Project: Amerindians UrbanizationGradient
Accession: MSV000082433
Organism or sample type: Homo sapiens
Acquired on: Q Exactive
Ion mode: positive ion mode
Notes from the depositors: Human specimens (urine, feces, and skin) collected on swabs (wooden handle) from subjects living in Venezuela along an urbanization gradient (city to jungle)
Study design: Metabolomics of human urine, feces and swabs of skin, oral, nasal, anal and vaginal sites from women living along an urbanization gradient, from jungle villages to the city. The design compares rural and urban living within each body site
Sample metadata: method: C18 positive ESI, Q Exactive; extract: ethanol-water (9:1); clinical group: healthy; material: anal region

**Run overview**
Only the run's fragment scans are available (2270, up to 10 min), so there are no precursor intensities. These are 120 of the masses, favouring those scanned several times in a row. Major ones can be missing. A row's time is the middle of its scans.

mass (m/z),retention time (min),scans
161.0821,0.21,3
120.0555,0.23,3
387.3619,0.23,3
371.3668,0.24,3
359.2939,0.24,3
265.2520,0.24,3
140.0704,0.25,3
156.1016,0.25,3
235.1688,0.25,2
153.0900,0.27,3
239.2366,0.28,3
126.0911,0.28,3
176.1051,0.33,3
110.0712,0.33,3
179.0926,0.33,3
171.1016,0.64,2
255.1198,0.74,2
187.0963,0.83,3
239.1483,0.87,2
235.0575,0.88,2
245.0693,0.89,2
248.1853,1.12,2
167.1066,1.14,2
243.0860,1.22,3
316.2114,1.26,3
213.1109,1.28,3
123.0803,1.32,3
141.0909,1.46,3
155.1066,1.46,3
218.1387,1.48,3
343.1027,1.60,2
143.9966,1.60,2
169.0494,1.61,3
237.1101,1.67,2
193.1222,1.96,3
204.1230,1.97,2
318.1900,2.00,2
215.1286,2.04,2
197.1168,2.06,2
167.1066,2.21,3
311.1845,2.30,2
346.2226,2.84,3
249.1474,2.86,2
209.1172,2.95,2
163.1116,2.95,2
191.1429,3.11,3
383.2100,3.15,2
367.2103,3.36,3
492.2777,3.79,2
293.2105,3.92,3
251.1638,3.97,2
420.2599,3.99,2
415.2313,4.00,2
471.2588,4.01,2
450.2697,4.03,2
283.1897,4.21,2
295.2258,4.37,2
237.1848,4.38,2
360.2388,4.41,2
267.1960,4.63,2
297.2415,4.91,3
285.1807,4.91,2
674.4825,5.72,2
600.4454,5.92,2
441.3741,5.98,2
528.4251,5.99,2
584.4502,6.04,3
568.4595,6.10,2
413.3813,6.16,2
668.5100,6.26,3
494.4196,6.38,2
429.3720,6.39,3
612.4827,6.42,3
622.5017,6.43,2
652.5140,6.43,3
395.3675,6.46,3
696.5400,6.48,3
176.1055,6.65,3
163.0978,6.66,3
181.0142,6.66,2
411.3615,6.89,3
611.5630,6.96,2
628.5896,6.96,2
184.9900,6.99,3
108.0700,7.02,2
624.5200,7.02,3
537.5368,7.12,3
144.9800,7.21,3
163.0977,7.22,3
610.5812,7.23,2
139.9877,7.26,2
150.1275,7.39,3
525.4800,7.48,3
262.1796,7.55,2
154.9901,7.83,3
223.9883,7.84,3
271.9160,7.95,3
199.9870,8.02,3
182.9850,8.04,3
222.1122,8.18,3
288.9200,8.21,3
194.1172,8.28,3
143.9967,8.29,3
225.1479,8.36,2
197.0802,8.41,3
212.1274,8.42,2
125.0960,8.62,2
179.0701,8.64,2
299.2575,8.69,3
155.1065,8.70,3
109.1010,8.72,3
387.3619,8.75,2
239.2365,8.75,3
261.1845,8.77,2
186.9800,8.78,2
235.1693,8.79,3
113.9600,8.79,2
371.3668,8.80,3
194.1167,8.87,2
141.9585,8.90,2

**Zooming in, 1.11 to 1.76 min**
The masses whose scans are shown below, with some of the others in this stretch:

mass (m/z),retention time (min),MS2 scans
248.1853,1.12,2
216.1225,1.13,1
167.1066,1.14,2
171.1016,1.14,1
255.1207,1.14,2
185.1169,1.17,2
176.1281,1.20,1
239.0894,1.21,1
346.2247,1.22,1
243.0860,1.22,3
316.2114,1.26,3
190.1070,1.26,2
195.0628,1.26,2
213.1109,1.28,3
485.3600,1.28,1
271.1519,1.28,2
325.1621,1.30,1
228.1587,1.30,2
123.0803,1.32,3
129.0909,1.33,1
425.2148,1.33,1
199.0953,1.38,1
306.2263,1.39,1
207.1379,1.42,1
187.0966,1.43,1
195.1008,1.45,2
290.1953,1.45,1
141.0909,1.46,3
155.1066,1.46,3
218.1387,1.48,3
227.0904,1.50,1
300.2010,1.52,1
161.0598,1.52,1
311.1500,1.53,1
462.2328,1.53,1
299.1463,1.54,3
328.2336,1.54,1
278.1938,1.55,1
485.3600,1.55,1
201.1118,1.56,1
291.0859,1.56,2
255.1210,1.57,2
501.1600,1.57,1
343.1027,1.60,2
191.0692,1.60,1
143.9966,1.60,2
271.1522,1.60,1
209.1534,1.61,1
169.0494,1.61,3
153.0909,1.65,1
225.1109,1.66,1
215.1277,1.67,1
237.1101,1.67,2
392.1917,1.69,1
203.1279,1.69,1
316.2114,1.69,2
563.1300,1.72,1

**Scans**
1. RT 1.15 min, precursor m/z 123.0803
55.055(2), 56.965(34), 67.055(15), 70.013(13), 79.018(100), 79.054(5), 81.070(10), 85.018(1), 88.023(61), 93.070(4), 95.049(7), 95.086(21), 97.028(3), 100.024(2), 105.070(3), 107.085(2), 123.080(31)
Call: Likely formula C8H10O ([M+H]+, ion C8H11O+). Estimated probability 0.98.
Peak formulas, by exact mass: 67.055: C5H7+ (C3H4O lost); 79.018: C5H3O+ (C3H8 lost); 79.054: C6H7+ (C2H4O lost); 81.070: C6H9+ (C2H2O lost); 93.070: C7H9+ (CH2O lost); 95.049: C6H7O+ (C2H4 lost); 95.086: C7H11+ (CO lost)

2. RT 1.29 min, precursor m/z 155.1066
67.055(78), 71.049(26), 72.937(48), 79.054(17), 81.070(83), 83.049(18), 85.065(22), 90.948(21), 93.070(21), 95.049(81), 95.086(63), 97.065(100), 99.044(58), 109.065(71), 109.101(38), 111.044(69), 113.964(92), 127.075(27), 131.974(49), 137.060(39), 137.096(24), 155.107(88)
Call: Likely formula C9H14O2 ([M+H]+, ion C9H15O2+). Estimated probability 0.90.
Peak formulas, by exact mass: 67.055: C5H7+ (C4H8O2 lost); 71.049: C4H7O+ (C5H8O lost); 79.054: C6H7+ (C3H8O2 lost); 81.070: C6H9+ (C3H6O2 lost); 83.049: C5H7O+ (C4H8O lost); 85.065: C5H9O+ (C4H6O lost); 93.070: C7H9+ (C2H6O2 lost); 95.049: C6H7O+ (C3H8O lost); 95.086: C7H11+ (C2H4O2 lost); 97.065: C6H9O+ (C3H6O lost); 99.044: C5H7O2+ (C4H8 lost); 109.065: C7H9O+ (C2H6O lost); 109.101: C8H13+ (CH2O2 lost); 111.044: C6H7O2+ (C3H8 lost); 127.075: C7H11O2+ (C2H4 lost); 137.096: C9H13O+ (H2O lost); 155.107: C9H15O2+ precursor

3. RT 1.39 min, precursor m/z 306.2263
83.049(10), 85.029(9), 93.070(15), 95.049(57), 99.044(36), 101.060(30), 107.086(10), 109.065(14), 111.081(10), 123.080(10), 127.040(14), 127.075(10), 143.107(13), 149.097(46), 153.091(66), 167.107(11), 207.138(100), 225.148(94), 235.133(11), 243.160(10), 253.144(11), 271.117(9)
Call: Likely formula C15H28O5 ([M+NH4]+, ion C15H32NO5+). This scan alone may not settle the call. Estimated probability 0.72.
Peak formulas, by exact mass: 83.049: C5H7O+; 85.029: C4H5O2+; 93.070: C7H9+; 95.049: C6H7O+; 99.044: C5H7O2+; 101.060: C5H9O2+; 107.086: C8H11+; 109.065: C7H9O+; 111.081: C7H11O+; 127.040: C6H7O3+; 127.075: C7H11O2+; 143.107: C8H15O2+; 149.097: C10H13O+; 153.091: C9H13O2+; 167.107: C10H15O2+; 207.138: C13H19O2+; 225.148: C13H21O3+; 243.160: C13H23O4+

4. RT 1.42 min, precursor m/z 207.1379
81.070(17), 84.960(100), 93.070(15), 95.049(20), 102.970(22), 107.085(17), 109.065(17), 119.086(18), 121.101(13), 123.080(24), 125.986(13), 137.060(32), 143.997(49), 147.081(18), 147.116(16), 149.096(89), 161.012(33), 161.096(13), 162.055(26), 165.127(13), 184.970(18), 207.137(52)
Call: Composition C13H19O2+; not identified further. Estimated probability 1.00.
Peak formulas, by exact mass: 81.070: C6H9+; 93.070: C7H9+; 95.049: C6H7O+; 107.085: C8H11+; 109.065: C7H9O+ (C6H10O lost); 119.086: C9H11+ (C4H8O2 lost); 137.060: C8H9O2+ (C5H10 lost); 147.081: C10H11O+ (C3H8O lost); 147.116: C11H15+ (C2H4O2 lost); 149.096: C10H13O+ (C3H6O lost); 161.096: C11H13O+ (C2H6O lost); 165.127: C11H17O+ (C2H2O lost); 207.137: C13H19O2+ precursor

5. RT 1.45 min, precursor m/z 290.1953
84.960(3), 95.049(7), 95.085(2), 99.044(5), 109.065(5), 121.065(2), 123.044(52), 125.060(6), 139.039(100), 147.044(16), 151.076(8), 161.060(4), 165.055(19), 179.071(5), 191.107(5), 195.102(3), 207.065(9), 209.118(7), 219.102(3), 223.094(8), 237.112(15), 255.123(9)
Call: Small ions: 99.044 C5H7O2+.

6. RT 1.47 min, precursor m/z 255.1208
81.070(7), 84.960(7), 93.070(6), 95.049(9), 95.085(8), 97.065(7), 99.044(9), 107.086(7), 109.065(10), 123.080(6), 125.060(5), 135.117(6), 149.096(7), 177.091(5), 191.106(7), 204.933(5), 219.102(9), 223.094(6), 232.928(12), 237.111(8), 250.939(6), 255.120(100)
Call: Likely formula C11H20O5 ([M+Na]+, ion C11H20NaO5+). This scan alone may not settle the call. Estimated probability 0.83.
Peak formulas, by exact mass: 81.070: C6H9+; 93.070: C7H9+; 95.049: C6H7O+; 95.085: C7H11+; 97.065: C6H9O+; 99.044: C5H7O2+; 107.086: C8H11+; 109.065: C7H9O+; 125.060: C7H9O2+; 135.117: C10H15+; 149.096: C10H13O+; 177.091: C11H13O2+; 223.094: C10H16NaO4+ (CH4O lost); 237.111: C11H18NaO4+ (H2O lost); 255.120: C11H20NaO5+ precursor

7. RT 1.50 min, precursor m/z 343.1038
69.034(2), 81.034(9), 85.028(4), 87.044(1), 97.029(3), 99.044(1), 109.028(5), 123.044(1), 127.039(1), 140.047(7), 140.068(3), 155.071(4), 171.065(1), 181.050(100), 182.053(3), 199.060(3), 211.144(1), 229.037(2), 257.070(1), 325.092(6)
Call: Tentatively COc1cc(C(=O)OCC2OC(O)C(O)C(O)C2O)cc(OC)c1O or a related isomer (C15H20O10, [M+H-H2O]+). Estimated probability 0.59. Likely class: Tannins.
Peak formulas, by exact mass: 81.034: C5H5O+; 85.028: C4H5O2+; 109.028: C6H5O2+; 155.071: C8H11O3+; 181.050: C9H9O4+; 325.092: C15H17O8+ (H2O lost)

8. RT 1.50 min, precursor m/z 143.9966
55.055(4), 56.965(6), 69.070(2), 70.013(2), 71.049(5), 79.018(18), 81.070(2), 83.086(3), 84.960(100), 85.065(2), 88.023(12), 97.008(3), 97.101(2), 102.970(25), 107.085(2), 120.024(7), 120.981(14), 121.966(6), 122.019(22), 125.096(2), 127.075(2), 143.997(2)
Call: Likely inorganic or metal-containing ion. This scan alone may not settle the call. Estimated probability 0.78.

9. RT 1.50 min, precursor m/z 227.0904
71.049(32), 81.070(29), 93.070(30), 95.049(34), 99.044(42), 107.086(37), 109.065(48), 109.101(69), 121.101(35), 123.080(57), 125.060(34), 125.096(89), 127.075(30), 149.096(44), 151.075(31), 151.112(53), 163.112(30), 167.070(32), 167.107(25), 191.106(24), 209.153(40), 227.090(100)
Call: Formula candidates: C11H15O5+, score 0.84. If right, neutral C11H14O5, [M+H]+. Under C11H15O5+: fragments: 167.070 C9H11O3+, 151.075 C9H11O2+, 149.096 C10H13O+, 127.075 C7H11O2+, 125.060 C7H9O2+, 109.101 C8H13+, 109.065 C7H9O+, 107.086 C8H11+, 99.044 C5H7O2+, 95.049 C6H7O+, 93.070 C7H9+, 81.070 C6H9+, 71.049 C4H7O+. Mass differences fit C2H4O2 to 167.070, C5H8O4 to 95.049.

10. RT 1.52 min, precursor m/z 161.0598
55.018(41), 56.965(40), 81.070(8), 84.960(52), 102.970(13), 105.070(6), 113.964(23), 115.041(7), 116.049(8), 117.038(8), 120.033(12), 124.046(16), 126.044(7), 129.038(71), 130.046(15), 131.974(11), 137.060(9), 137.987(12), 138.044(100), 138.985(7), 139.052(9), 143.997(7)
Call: Ion formula probably C10H9O2+. This ion alone may not settle the call. Much of the strong signal is not assigned to this ion.

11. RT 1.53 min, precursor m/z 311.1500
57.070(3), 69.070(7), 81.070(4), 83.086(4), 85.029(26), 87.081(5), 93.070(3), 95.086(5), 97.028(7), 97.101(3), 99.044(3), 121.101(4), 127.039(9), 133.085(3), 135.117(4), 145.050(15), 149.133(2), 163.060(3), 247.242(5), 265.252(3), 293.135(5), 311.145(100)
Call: Formula candidates: C16H23O6+, score 0.17. Small ions: 149.133 C11H17+, 135.117 C10H15+, 97.101 C7H13+, 97.028 C5H5O2+, 95.086 C7H11+, 93.070 C7H9+, 87.081 C5H11O+, 85.029 C4H5O2+, 83.086 C6H11+, 81.070 C6H9+, 69.070 C5H9+, 57.070 C4H9+.

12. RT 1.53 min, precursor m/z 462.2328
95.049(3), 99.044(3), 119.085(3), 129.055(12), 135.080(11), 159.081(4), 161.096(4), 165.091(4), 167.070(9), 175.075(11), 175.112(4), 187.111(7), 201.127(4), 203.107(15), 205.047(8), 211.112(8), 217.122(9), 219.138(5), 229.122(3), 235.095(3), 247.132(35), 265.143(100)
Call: Tentatively dihydrophaseic acid 4-O-glucoside, CC(C=CC1(O)C2(C)COC1(C)CC(OC1OC(CO)C(O)C(O)C1O)C2)=CC(=O)O or a related isomer (C21H32O10, [M+NH4]+). Estimated probability 0.67. Likely class: Prenol lipids.
Peak formulas, by exact mass: 129.055: C6H9O3+; 159.081: C11H11O+; 167.070: C9H11O3+; 175.075: C11H11O2+; 175.112: C12H15O+; 187.111: C13H15O+; 201.127: C14H17O+; 203.107: C13H15O2+; 211.112: C15H15O+; 217.122: C14H17O2+; 219.138: C14H19O2+; 247.132: C15H19O3+; 265.143: C15H21O4+
Ranked candidates for C21H32O10 [M+NH4]+: dihydrophaseic acid 4-O-glucoside, CC(C=CC1(O)C2(C)COC1(C)CC(OC1OC(CO)C(O)C(O)C1O)C2)=CC(=O)O 0.29; something else 0.71

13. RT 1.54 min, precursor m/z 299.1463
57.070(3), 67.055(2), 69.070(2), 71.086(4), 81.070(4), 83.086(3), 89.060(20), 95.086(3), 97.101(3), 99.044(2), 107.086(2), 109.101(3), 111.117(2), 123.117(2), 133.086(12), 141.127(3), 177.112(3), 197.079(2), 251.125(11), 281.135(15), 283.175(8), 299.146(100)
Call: Likely formula C13H24O6 ([M+Na]+, ion C13H24NaO6+). Estimated probability 0.89.
Peak formulas, by exact mass: 57.070: C4H9+; 67.055: C5H7+; 69.070: C5H9+; 71.086: C5H11+; 81.070: C6H9+; 83.086: C6H11+; 89.060: C4H9O2+; 95.086: C7H11+; 97.101: C7H13+; 99.044: C5H7O2+; 107.086: C8H11+; 109.101: C8H13+; 111.117: C8H15+; 123.117: C9H15+; 141.127: C9H17O+; 177.112: C8H17O4+; 197.079: C8H14NaO4+; 251.125: C12H20NaO4+ (CH4O2 lost); 281.135: C13H22NaO5+ (H2O lost); 299.146: C13H24NaO6+ precursor

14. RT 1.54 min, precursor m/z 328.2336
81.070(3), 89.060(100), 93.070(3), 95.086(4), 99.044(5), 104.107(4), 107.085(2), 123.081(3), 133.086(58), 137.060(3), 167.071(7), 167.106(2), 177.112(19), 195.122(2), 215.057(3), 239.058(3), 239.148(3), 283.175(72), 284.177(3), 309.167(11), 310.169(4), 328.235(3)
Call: [M+NH4]+ of C14H30O7; best candidate, uncertain: CCOCCOCCOCCOCCOCCOCCO. Estimated probability 0.61. Likely class: Organooxygen compounds.
Peak formulas, by exact mass: 89.060: C4H9O2+; 95.086: C7H11+; 99.044: C5H7O2+; 167.071: C9H11O3+; 177.112: C8H17O4+; 283.175: C12H27O7+ (C2H7N lost); 328.235: C14H34NO7+ precursor
Ranked candidates for C14H30O7 [M+NH4]+: CCOCCOCCOCCOCCOCCOCCO 0.61; something else 0.39

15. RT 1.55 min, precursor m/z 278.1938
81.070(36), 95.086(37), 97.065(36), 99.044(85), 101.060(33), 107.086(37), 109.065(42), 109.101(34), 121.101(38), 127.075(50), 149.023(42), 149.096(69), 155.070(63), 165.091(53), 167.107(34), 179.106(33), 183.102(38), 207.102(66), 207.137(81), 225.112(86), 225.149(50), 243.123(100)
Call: Likely formula C13H24O5 ([M+NH4]+, ion C13H28NO5+). Estimated probability 0.80.
Peak formulas, by exact mass: 81.070: C6H9+; 95.086: C7H11+; 97.065: C6H9O+; 99.044: C5H7O2+; 101.060: C5H9O2+; 107.086: C8H11+; 109.065: C7H9O+; 109.101: C8H13+; 127.075: C7H11O2+; 149.096: C10H13O+; 165.091: C10H13O2+; 167.107: C10H15O2+; 179.106: C11H15O2+; 183.102: C10H15O3+; 207.137: C13H19O2+; 225.149: C13H21O3+ (2 H2O + NH3 lost)

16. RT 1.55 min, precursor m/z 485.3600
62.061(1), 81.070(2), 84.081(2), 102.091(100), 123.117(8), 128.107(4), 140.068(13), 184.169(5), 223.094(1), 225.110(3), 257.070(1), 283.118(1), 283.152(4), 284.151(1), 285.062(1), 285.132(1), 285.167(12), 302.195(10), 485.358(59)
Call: Likely CC1(C)CC(OC(=O)CCC(=O)OC2CC(C)(C)N(CCO)C(C)(C)C2)CC(C)(C)N1CCO (C26H48N2O6, [M+H]+). Estimated probability 0.70.
Peak formulas, by exact mass: 102.091: C5H12NO+; 123.117: C9H15+; 128.107: C7H14NO+; 184.169: C11H22NO+ from *C1CC(C)(C)N(CCO)C(C)(C)C1; 302.195: C15H28NO5+ from *OC(=O)CCC(=O)OC1CC(C)(C)N(CCO)C(C)(C)C1; 485.358: C26H49N2O6+ precursor
Ranked candidates for C26H48N2O6 [M+H]+: CC1(C)CC(OC(=O)CCC(=O)OC2CC(C)(C)N(CCO)C(C)(C)C2)CC(C)(C)N1CCO 0.70; CCON1C(C)(C)CC(OC(=O)CCC(=O)OC2CC(C)(C)N(OCC)C(C)(C)C2)CC1(C)C 0.04; something else 0.26

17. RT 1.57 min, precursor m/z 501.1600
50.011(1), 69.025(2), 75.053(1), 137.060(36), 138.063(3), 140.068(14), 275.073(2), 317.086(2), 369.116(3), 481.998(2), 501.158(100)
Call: Tentatively Kelampayoside A, COc1cc(OC2OC(COC3OCC(O)(CO)C3O)C(O)C(O)C2O)cc(OC)c1OC or a related isomer (C20H30O13, [M+Na]+). Estimated probability 0.66.
Peak formulas, by exact mass: 137.060: C8H9O2+; 275.073: C9H16NaO8+; 317.086: C13H17O9+; 369.116: C15H22NaO9+; 501.158: C20H30NaO13+ precursor
Ranked candidates for C20H30O13 [M+Na]+: Kelampayoside A, COc1cc(OC2OC(COC3OCC(O)(CO)C3O)C(O)C(O)C2O)cc(OC)c1OC 0.14; COc1cc(OC2OC(COC3OCC(O)C(O)C3O)C(O)C(O)C2O)cc(OC)c1OC 0.04; something else 0.82

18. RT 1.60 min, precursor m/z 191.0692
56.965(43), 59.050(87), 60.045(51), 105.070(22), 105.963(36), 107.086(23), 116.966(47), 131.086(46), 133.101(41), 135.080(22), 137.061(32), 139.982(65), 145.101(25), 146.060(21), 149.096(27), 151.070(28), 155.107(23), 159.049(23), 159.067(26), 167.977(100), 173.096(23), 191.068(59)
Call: Mass differences fit C3H2O3 to 105.070. Small ions: 137.061 C8H9O2+, 131.086 C10H11+, 107.086 C8H11+, 105.070 C8H9+, 60.045 C2H6NO+, 59.050 C3H7O+.

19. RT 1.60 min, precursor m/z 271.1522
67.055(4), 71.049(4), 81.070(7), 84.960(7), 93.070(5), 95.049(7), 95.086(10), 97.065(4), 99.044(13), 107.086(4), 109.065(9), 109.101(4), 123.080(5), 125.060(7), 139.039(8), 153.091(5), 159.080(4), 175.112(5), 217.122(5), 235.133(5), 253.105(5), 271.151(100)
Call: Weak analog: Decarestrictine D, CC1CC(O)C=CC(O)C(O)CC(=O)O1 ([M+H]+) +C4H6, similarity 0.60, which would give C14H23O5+. Formula candidates: C14H23O5+, score 0.23. Small ions: 109.101 C8H13+, 109.065 C7H9O+, 107.086 C8H11+, 95.086 C7H11+, 95.049 C6H7O+, 93.070 C7H9+, 81.070 C6H9+, 71.049 C4H7O+, 67.055 C5H7+.

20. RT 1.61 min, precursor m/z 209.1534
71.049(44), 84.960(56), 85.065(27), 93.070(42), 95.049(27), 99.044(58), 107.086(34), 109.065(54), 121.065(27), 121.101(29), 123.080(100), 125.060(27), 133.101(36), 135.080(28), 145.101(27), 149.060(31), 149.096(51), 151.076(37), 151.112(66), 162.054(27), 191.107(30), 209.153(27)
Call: Likely formula C13H20O2 ([M+H]+, ion C13H21O2+). Estimated probability 0.85.
Peak formulas, by exact mass: 71.049: C4H7O+; 85.065: C5H9O+; 93.070: C7H9+; 95.049: C6H7O+; 99.044: C5H7O2+; 107.086: C8H11+; 109.065: C7H9O+; 121.065: C8H9O+ (C5H12O lost); 125.060: C7H9O2+ (C6H12 lost); 145.101: C11H13+; 149.096: C10H13O+ (C3H8O lost); 151.076: C9H11O2+ (C4H10 lost); 151.112: C10H15O+ (C3H6O lost); 209.153: C13H21O2+ precursor

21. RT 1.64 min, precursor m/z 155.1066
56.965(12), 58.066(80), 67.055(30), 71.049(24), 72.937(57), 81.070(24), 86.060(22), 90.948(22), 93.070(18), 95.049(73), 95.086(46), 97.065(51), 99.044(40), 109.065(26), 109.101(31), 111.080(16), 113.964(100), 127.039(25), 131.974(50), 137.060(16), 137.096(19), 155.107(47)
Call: Likely formula C9H14O2 ([M+H]+, ion C9H15O2+). Estimated probability 0.87.
Peak formulas, by exact mass: 67.055: C5H7+ (C4H8O2 lost); 71.049: C4H7O+ (C5H8O lost); 81.070: C6H9+ (C3H6O2 lost); 93.070: C7H9+ (C2H6O2 lost); 95.049: C6H7O+ (C3H8O lost); 95.086: C7H11+ (C2H4O2 lost); 97.065: C6H9O+ (C3H6O lost); 99.044: C5H7O2+ (C4H8 lost); 109.065: C7H9O+ (C2H6O lost); 109.101: C8H13+ (CH2O2 lost); 111.080: C7H11O+ (C2H4O lost); 137.096: C9H13O+ (H2O lost); 155.107: C9H15O2+ precursor

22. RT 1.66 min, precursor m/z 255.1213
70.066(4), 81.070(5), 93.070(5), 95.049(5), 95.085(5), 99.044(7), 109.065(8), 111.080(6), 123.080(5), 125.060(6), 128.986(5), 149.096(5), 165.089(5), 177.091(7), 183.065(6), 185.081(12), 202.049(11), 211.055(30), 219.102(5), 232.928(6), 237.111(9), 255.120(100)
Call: Mass differences fit H2O to 237.111, 2 H2O to 219.102, C6H10O4 to 109.065, C6H10O5 to 93.070. Small ions: 125.060 C7H9O2+, 111.080 C7H11O+, 95.085 C7H11+, 93.070 C7H9+, 81.070 C6H9+, 70.066 C4H8N+.

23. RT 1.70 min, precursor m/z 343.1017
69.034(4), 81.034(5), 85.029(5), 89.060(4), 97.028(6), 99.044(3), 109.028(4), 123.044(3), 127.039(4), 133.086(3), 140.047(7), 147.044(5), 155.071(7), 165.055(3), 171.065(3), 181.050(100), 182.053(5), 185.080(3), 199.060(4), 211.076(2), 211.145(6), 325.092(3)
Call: Tentatively COc1cc(C(=O)OCC2OC(O)C(O)C(O)C2O)cc(OC)c1O or a related isomer (C15H20O10, [M+H-H2O]+). Estimated probability 0.57. Likely class: Tannins.
Peak formulas, by exact mass: 81.034: C5H5O+; 85.029: C4H5O2+; 89.060: C4H9O2+; 97.028: C5H5O2+; 147.044: C9H7O2+; 155.071: C8H11O3+; 181.050: C9H9O4+; 199.060: C9H11O5+

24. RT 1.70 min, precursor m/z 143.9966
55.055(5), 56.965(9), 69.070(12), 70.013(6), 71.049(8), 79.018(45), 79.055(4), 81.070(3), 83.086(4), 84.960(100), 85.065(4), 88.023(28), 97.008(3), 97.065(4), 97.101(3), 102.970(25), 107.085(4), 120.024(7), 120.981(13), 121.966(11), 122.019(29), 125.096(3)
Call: Small ions: 79.018 C5H3O+.

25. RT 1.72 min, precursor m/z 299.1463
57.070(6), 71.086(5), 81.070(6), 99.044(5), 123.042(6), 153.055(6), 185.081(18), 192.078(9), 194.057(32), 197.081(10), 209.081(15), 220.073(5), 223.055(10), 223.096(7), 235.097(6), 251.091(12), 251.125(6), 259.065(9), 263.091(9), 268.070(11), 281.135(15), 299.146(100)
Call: Composition C13H24NaO6+; not identified further. This scan alone may not settle the call.

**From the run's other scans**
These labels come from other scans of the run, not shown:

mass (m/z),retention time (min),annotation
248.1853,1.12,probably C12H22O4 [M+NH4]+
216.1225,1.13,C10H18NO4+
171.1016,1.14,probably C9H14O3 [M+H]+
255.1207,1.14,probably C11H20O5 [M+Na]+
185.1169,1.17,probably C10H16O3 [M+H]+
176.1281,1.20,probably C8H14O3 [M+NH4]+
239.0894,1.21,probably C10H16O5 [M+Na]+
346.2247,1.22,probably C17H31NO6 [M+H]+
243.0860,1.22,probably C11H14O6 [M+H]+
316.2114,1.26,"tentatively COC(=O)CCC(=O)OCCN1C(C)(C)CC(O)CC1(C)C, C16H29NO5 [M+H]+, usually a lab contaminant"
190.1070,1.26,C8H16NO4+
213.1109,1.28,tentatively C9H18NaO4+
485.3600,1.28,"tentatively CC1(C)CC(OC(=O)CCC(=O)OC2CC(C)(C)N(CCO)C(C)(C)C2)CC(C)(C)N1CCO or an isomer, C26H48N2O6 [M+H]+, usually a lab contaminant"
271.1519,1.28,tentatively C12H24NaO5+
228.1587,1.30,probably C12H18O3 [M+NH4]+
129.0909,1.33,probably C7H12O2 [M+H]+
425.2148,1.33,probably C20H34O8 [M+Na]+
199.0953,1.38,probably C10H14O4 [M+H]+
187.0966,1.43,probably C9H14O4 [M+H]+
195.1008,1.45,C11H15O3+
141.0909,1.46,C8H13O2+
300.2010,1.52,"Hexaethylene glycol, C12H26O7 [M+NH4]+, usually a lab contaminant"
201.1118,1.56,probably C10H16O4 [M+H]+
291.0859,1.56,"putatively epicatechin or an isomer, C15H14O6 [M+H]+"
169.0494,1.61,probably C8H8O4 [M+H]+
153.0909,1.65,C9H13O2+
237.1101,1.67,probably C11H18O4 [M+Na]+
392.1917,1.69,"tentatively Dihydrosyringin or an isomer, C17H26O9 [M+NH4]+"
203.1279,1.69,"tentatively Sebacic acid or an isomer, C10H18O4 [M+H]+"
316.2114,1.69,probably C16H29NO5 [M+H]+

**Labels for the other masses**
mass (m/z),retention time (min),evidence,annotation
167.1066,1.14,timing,probably [M+H-H2O]+ of the molecule that gives 185.1169 (C10H16O3)
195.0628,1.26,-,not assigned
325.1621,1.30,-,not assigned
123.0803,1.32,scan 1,probably C8H10O [M+H]+
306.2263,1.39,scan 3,probably C15H28O5 [M+NH4]+
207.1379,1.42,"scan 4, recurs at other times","C13H19O2+ (perhaps background, or a peak's tail)"
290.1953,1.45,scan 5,not assigned
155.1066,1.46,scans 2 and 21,probably C9H14O2 [M+H]+
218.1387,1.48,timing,probably [M+NH4]+ of the molecule that gives 201.1118 (C10H16O4)
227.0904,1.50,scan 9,not assigned
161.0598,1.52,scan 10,tentatively C10H9O2+ (the spectrum may be mixed)
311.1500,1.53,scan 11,not assigned
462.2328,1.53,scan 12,"tentatively dihydrophaseic acid 4-O-glucoside or an isomer, C21H32O10 [M+NH4]+"
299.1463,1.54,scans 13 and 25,probably C13H24O6 [M+Na]+
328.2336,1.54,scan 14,"tentatively CCOCCOCCOCCOCCOCCOCCO, C14H30O7 [M+NH4]+, usually a lab contaminant"
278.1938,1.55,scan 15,probably C13H24O5 [M+NH4]+
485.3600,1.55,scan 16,"likely CC1(C)CC(OC(=O)CCC(=O)OC2CC(C)(C)N(CCO)C(C)(C)C2)CC(C)(C)N1CCO, C26H48N2O6 [M+H]+, usually a lab contaminant"
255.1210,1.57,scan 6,probably C11H20O5 [M+Na]+
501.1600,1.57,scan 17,"tentatively Kelampayoside A or an isomer, C20H30O13 [M+Na]+"
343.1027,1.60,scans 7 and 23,"tentatively COc1cc(C(=O)OCC2OC(O)C(O)C(O)C2O)cc(OC)c1O or an isomer, C15H20O10 [M+H-H2O]+"
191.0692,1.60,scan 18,not assigned
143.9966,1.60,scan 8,probably an inorganic or metal-containing ion
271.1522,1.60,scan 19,not assigned
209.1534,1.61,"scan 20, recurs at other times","probably C13H20O2 [M+H]+ (perhaps background, or a peak's tail)"
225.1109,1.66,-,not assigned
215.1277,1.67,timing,probably [M+H]+ of the molecule that gives 237.1101 (C11H18O4)
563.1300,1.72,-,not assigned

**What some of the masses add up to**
- At 1.17 min, 2 masses probably come from one molecule, C10H16O3: 185.1169 [M+H]+ and 167.1066 [M+H-H2O]+.
- At 1.56 min, 2 masses probably come from one molecule, C10H16O4: 201.1118 [M+H]+ and 218.1387 [M+NH4]+.
- At 1.67 min, 2 masses probably come from one molecule, C11H18O4: 237.1101 [M+Na]+ and 215.1277 [M+H]+.